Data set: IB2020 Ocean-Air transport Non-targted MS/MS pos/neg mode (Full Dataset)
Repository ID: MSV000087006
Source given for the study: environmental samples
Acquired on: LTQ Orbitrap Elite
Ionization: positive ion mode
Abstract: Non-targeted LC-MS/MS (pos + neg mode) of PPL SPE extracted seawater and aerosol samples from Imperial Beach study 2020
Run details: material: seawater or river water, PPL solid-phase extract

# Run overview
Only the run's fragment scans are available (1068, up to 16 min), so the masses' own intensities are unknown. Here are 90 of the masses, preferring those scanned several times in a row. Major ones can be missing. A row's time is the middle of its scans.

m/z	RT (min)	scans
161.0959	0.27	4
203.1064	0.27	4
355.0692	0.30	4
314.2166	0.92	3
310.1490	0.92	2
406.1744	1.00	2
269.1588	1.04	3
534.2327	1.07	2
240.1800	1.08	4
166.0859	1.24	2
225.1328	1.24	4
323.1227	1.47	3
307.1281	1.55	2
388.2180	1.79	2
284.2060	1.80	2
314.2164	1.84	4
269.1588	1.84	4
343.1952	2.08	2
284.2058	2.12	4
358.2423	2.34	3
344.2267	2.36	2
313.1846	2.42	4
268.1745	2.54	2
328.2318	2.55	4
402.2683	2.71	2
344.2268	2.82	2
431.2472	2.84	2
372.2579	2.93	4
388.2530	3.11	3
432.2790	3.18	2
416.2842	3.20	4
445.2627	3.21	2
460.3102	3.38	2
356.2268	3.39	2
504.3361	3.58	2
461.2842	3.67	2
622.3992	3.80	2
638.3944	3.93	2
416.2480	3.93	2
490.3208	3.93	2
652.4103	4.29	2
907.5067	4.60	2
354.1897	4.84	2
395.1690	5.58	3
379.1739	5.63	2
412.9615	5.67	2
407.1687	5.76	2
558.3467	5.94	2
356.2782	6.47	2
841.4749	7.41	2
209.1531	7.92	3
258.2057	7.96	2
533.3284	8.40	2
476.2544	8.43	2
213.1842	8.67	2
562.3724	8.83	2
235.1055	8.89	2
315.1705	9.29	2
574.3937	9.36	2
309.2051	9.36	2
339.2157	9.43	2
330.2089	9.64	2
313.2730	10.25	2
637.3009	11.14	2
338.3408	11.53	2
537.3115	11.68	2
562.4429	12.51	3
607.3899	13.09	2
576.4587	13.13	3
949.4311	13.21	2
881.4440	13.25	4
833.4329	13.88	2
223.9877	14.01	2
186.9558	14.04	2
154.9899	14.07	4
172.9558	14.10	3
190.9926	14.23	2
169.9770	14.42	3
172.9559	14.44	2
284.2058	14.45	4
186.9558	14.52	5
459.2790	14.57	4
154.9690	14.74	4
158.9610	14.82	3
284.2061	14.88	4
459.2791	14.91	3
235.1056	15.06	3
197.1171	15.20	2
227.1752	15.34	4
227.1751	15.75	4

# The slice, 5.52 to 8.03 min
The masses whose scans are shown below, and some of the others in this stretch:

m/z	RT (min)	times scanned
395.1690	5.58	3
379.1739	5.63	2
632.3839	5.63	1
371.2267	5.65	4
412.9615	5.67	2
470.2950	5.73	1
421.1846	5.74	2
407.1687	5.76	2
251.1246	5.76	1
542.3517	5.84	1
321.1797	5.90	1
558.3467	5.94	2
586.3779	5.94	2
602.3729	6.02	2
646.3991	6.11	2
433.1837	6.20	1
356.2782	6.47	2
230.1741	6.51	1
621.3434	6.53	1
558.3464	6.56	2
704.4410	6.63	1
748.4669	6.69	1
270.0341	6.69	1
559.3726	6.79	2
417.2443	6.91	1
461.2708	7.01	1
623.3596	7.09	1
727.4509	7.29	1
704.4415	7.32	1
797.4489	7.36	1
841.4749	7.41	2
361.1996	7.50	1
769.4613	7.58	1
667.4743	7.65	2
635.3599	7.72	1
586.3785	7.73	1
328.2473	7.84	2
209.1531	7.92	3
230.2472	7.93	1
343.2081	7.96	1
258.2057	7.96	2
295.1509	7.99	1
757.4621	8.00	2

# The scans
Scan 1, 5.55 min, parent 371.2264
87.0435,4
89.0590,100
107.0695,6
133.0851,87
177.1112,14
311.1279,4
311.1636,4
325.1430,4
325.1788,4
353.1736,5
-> [M+H]+ of C16H34O9; best candidate, uncertain: Octaethylene glycol, OCCOCCOCCOCCOCCOCCOCCOCCO.
Peak formulas, by exact mass:
- 177.1112: C8H17O4+
- 133.0851: C6H13O3+
- 107.0695: C4H11O3+
- 89.0590: C4H9O2+
- 87.0435: C4H7O2+
Chance of each structure for C16H34O9 [M+H]+:
- 56% Octaethylene glycol, OCCOCCOCCOCCOCCOCCOCCOCCO
- 44% other

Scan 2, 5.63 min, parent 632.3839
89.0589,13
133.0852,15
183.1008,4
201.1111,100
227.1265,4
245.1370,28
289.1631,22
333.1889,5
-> Likely formula C28H54O14 ([M+NH4]+, ion C28H58NO14+).
Peak formulas, by exact mass:
- 333.1889: C16H29O7+
- 289.1631: C14H25O6+
- 245.1370: C12H21O5+
- 201.1111: C10H17O4+
- 133.0852: C6H13O3+
- 89.0589: C4H9O2+
Chance of each structure for C28H54O14 [M+NH4]+:
- 13% O=C(CCCCCCC(=O)OCCOCCOCCOCCOCCO)OCCOCCOCCOCCOCCO (in silico)
- 6% O=C(O)CCCCCCC(=O)OCCOCCOCCOCCOCCOCCOCCOCCOCCOCCO (in silico)
- 81% other

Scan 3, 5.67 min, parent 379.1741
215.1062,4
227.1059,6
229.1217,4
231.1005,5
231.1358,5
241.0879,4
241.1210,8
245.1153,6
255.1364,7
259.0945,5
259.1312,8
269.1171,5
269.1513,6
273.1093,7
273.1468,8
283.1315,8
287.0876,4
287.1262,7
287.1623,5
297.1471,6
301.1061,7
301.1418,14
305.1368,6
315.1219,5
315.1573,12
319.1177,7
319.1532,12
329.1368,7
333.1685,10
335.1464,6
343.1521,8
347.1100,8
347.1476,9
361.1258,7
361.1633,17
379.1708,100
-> Likely formula C20H26O7 ([M+H]+, ion C20H27O7+).
Peak formulas, by exact mass:
- 379.1708: precursor
- 361.1633: C20H25O6+ loss of H2O
- 347.1476: C19H23O6+ loss of CH4O
- 343.1521: C20H23O5+ loss of 2 H2O
- 335.1464: C18H23O6+ loss of C2H4O
- 333.1685: C19H25O5+ loss of CH2O2
- 329.1368: C19H21O5+
- 315.1573: C19H23O4+ loss of CH2O2 + H2O
- 315.1219: C18H19O5+
- 305.1368: C17H21O5+ loss of C3H6O2
- 301.1418: C18H21O4+ loss of C2H6O3
- 301.1061: C17H17O5+
- 297.1471: C19H21O3+
- 287.1623: C18H23O3+ loss of C2H4O4
- 287.1262: C17H19O4+ loss of C3H8O3
- 283.1315: C18H19O3+
- 273.1468: C17H21O3+
- 269.1513: C18H21O2+
- 259.1312: C16H19O3+
- 259.0945: C15H15O4+
- 255.1364: C17H19O2+
- 245.1153: C15H17O3+
- 241.1210: C16H17O2+
- 231.1358: C15H19O2+
- 231.1005: C14H15O3+
- 229.1217: C15H17O2+
- 227.1059: C15H15O2+
- 215.1062: C14H15O2+

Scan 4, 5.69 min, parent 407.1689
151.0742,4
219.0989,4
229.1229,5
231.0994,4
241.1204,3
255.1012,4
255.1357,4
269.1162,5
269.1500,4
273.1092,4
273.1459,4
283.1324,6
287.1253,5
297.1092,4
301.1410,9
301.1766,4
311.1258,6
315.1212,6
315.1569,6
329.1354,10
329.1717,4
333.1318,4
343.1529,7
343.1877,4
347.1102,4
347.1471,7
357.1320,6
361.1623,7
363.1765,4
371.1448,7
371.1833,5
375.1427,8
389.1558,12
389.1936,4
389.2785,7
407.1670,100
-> Likely formula C21H26O8 ([M+H]+, ion C21H27O8+).
Peak formulas, by exact mass:
- 407.1670: precursor
- 389.1558: C21H25O7+ loss of H2O
- 375.1427: C20H23O7+ loss of CH4O
- 361.1623: C20H25O6+ loss of CH2O2
- 357.1320: C20H21O6+
- 347.1471: C19H23O6+ loss of C2H4O2
- 347.1102: C18H19O7+ loss of C3H8O
- 343.1529: C20H23O5+ loss of CH2O2 + H2O
- 333.1318: C18H21O6+ loss of C3H6O2
- 329.1717: C20H25O4+ loss of CH2O4
- 329.1354: C19H21O5+ loss of C2H6O3
- 315.1569: C19H23O4+ loss of C2H4O4
- 315.1212: C18H19O5+ loss of C3H8O3
- 311.1258: C19H19O4+
- 301.1410: C18H21O4+
- 287.1253: C17H19O4+
- 273.1459: C17H21O3+
- 269.1162: C17H17O3+
- 255.1357: C17H19O2+
- 241.1204: C16H17O2+
- 231.0994: C14H15O3+
- 151.0742: C9H11O2+

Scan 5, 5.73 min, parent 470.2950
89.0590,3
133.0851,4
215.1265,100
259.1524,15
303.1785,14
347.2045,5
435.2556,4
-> Likely formula C21H40O10 ([M+NH4]+, ion C21H44NO10+).
Peak formulas, by exact mass:
- 215.1265: C11H19O4+
Chance of each structure for C21H40O10 [M+NH4]+:
- 21% O=C(O)CCCCCCCC(=O)OCCOCCOCCOCCOCCOCCO (in silico)
- 79% other

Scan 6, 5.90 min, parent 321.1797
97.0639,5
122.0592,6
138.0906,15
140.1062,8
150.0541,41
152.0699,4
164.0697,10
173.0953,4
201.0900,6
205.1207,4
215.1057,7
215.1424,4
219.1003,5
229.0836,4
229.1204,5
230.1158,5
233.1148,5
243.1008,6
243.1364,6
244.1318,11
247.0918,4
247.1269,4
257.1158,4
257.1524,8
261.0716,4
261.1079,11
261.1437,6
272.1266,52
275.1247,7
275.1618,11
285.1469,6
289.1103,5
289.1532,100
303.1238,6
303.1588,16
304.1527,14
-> Tentative composition C17H25N2O4+.
Peak formulas, by exact mass:
- 304.1527: C17H22NO4+ loss of NH3
- 289.1532: C16H21N2O3+ loss of CH4O
- 272.1266: C16H18NO3+
- 257.1158: C16H17O3+
- 244.1318: C15H18NO2+ loss of C2H7NO2
- 243.1364: C16H19O2+ loss of CH6N2O2
- 243.1008: C15H15O3+
- 233.1148: C14H17O3+ loss of C3H8N2O
- 230.1158: C14H16NO2+ loss of C3H9NO2
- 229.1204: C15H17O2+ loss of C2H8N2O2
- 229.0836: C14H13O3+
- 219.1003: C13H15O3+
- 215.1057: C14H15O2+
- 201.0900: C13H13O2+
- 164.0697: C9H10NO2+
- 152.0699: C8H10NO2+
- 150.0541: C8H8NO2+
- 140.1062: C8H14NO+
- 138.0906: C8H12NO+
- 122.0592: C7H8NO+
- 97.0639: C6H9O+

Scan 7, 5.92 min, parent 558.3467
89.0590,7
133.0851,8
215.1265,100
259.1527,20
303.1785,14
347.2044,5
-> Likely formula C25H48O12 ([M+NH4]+, ion C25H52NO12+).
Peak formulas, by exact mass:
- 303.1785: C15H27O6+
- 259.1527: C13H23O5+
- 215.1265: C11H19O4+
- 133.0851: C6H13O3+
- 89.0590: C4H9O2+
Chance of each structure for C25H48O12 [M+NH4]+:
- 13% O=C(O)CCCCCCCC(=O)OCCOCCOCCOCCOCCOCCOCCOCCO (in silico)
- 9% O=C(CCCCCCCC(=O)OCCOCCOCCOCCO)OCCOCCOCCOCCO (in silico)
- 78% other

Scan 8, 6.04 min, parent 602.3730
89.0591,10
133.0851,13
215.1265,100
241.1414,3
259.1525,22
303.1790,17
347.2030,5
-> Likely formula C27H52O13 ([M+NH4]+, ion C27H56NO13+).
Peak formulas, by exact mass:
- 303.1790: C15H27O6+
- 259.1525: C13H23O5+
- 215.1265: C11H19O4+
- 133.0851: C6H13O3+
- 89.0591: C4H9O2+
Chance of each structure for C27H52O13 [M+NH4]+:
- 15% O=C(O)CCCCCCCC(=O)OCCOCCOCCOCCOCCOCCOCCOCCOCCO (in silico)
- 7% O=C(CCCCCCCC(=O)OCCOCCOCCOCCOCCO)OCCOCCOCCOCCO (in silico)
- 78% other

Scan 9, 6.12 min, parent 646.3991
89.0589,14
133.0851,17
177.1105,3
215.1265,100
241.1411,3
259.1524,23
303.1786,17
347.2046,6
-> Likely formula C29H56O14 ([M+NH4]+, ion C29H60NO14+).
Peak formulas, by exact mass:
- 347.2046: C17H31O7+
- 303.1786: C15H27O6+
- 259.1524: C13H23O5+
- 215.1265: C11H19O4+
- 133.0851: C6H13O3+
- 89.0589: C4H9O2+
Chance of each structure for C29H56O14 [M+NH4]+:
- 16% O=C(O)CCCCCCCC(=O)OCCOCCOCCOCCOCCOCCOCCOCCOCCOCCO (in silico)
- 84% other

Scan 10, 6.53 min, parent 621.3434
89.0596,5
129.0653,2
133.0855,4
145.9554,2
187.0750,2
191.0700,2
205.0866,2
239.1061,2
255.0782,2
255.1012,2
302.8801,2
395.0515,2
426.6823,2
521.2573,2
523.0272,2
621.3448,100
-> Ion formula C28H54NaO13+; adduct and structure open. Another ion of the same compound would help confirm this.

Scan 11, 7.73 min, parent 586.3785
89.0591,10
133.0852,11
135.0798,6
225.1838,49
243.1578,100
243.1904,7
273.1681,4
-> Likely formula C27H52O12 ([M+NH4]+, ion C27H56NO12+).
Peak formulas, by exact mass:
- 243.1578: C13H23O4+
- 225.1838: C14H25O2+
- 135.0798: C9H11O+
- 133.0852: C6H13O3+
- 89.0591: C4H9O2+

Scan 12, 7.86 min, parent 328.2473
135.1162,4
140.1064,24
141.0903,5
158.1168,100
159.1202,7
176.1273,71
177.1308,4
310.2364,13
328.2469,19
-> Level 2: C18H33NO4 | [M+H]+ | CC(C)CC1NC(=O)CCCCCCCC(C)OC(=O)CC1O.
Peak formulas, by exact mass:
- 328.2469: precursor
- 310.2364: C18H32NO3+ loss of H2O
- 176.1273: C8H18NO3+
- 158.1168: C8H16NO2+
- 140.1064: C8H14NO+
- 135.1162: C10H15+

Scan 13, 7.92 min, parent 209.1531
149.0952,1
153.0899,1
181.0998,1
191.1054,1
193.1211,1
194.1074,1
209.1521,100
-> Tentative composition C13H21O2+.
Peak formulas, by exact mass:
- 209.1521: precursor
- 193.1211: C12H17O2+ loss of CH4
- 153.0899: C9H13O2+ loss of C4H8
- 149.0952: C10H13O+ loss of C3H8O

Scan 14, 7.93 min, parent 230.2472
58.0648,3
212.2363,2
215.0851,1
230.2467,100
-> Likely formula C14H31NO ([M+H]+, ion C14H32NO+).
Peak formulas, by exact mass:
- 230.2467: precursor
- 212.2363: C14H30N+ loss of H2O
- 58.0648: C3H8N+
Chance of each structure for C14H31NO [M+H]+:
- 10% 12-(dimethylamino)dodecan-6-ol, CCCCCC(O)CCCCCCN(C)C
- 7% CCCCCCCCC(CN(C)C)C(C)O (in silico)
- 4% 1-(dimethylamino)dodecan-3-ol, CCCCCCCCCC(O)CCN(C)C
- 3% 1-(dimethylamino)dodecan-2-ol, CCCCCCCCCCC(O)CN(C)C
- 76% other

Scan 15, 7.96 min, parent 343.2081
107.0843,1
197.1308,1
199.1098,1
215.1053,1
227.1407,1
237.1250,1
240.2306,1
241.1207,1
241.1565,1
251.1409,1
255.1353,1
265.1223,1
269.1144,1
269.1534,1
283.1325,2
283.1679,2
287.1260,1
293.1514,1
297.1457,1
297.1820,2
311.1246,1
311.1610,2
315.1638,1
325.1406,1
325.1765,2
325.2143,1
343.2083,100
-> Likely calcium adduct ion: CaC16H35N2OS+.

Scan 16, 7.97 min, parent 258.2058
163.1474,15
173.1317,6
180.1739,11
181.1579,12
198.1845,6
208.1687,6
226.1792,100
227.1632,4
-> Likely formula C14H27NO3 ([M+H]+, ion C14H28NO3+).
Peak formulas, by exact mass:
- 226.1792: C13H24NO2+ loss of CH4O
- 208.1687: C13H22NO+
- 198.1845: C12H24NO+ loss of C2H4O2
- 181.1579: C12H21O+ loss of C2H7NO2
- 180.1739: C12H22N+ loss of C2H6O3
- 173.1317: C13H17+
- 163.1474: C12H19+
Chance of each structure for C14H27NO3 [M+H]+:
- 9% COC(=O)CCCCCCCCCCCC(N)=O (in silico)
- 3% 14-amino-14-oxotetradecanoic acid, NC(=O)CCCCCCCCCCCCC(=O)O (in silico)
- 88% other

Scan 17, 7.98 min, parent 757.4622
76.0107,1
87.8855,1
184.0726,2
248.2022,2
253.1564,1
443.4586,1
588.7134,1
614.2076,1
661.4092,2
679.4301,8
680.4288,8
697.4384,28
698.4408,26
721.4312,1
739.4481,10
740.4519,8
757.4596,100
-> Tentative composition C42H65N2O10+. This scan alone may not settle the call.

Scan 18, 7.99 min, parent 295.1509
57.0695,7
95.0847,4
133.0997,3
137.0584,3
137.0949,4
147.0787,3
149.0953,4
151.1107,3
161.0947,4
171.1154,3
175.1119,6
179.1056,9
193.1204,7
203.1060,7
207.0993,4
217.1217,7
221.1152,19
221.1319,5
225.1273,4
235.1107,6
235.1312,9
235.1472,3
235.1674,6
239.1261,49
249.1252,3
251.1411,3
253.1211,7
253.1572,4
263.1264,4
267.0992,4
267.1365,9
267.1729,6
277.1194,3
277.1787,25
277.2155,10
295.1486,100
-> Tentative composition C14H24NaO5+. Possibly formed in the source.
Peak formulas, by exact mass:
- 295.1486: precursor
- 239.1261: C13H19O4+
- 235.1312: C14H19O3+
- 221.1152: C13H17O3+
- 217.1217: C14H17O2+
- 203.1060: C13H15O2+
- 193.1204: C12H17O2+
- 179.1056: C11H15O2+
- 171.1154: C13H15+
- 161.0947: C11H13O+
- 151.1107: C10H15O+
- 149.0953: C10H13O+
- 147.0787: C10H11O+
- 137.0949: C9H13O+
- 137.0584: C8H9O2+
- 133.0997: C10H13+
- 95.0847: C7H11+
- 57.0695: C4H9+

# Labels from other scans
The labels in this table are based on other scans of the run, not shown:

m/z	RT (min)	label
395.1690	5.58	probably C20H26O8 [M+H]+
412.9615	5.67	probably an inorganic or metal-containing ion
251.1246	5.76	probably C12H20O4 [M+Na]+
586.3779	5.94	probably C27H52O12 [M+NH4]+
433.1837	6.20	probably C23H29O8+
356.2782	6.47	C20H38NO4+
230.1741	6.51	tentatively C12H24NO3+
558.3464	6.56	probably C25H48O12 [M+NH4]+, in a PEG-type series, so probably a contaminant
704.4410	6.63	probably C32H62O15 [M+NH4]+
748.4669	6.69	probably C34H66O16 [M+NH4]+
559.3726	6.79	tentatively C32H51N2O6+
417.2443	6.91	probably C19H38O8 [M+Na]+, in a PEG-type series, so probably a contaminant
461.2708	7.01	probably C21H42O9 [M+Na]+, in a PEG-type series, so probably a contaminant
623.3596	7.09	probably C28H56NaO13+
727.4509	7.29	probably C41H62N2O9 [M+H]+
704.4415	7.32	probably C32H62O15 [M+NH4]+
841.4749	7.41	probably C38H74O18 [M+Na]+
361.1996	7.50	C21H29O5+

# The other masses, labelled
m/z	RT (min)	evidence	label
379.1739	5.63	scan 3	probably C20H26O7 [M+H]+
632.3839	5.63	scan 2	probably C28H54O14 [M+NH4]+
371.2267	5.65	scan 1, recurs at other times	tentatively Octaethylene glycol, C16H34O9 [M+H]+, usually a lab contaminant (perhaps background, or a peak's tail)
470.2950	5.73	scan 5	probably C21H40O10 [M+NH4]+, in a PEG-type series, so probably a contaminant
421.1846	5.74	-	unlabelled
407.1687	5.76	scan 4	probably C21H26O8 [M+H]+
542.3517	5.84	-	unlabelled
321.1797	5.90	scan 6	tentatively C17H25N2O4+
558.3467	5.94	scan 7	probably C25H48O12 [M+NH4]+, in a PEG-type series, so probably a contaminant
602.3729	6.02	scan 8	probably C27H52O13 [M+NH4]+, in a PEG-type series, so probably a contaminant
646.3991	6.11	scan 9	probably C29H56O14 [M+NH4]+, in a PEG-type series, so probably a contaminant
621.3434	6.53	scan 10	probably C28H54NaO13+
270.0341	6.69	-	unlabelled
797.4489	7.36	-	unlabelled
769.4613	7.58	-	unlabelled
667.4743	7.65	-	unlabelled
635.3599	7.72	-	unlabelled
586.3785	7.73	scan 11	probably C27H52O12 [M+NH4]+
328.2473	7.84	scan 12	putatively CC(C)CC1NC(=O)CCCCCCCC(C)OC(=O)CC1O, C18H33NO4 [M+H]+
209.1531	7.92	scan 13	tentatively C13H21O2+
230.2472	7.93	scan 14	probably C14H31NO [M+H]+
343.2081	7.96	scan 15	probably a calcium adduct ion
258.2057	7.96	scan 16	probably C14H27NO3 [M+H]+
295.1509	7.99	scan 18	tentatively C14H24NaO5+
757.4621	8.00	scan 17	tentatively C42H65N2O10+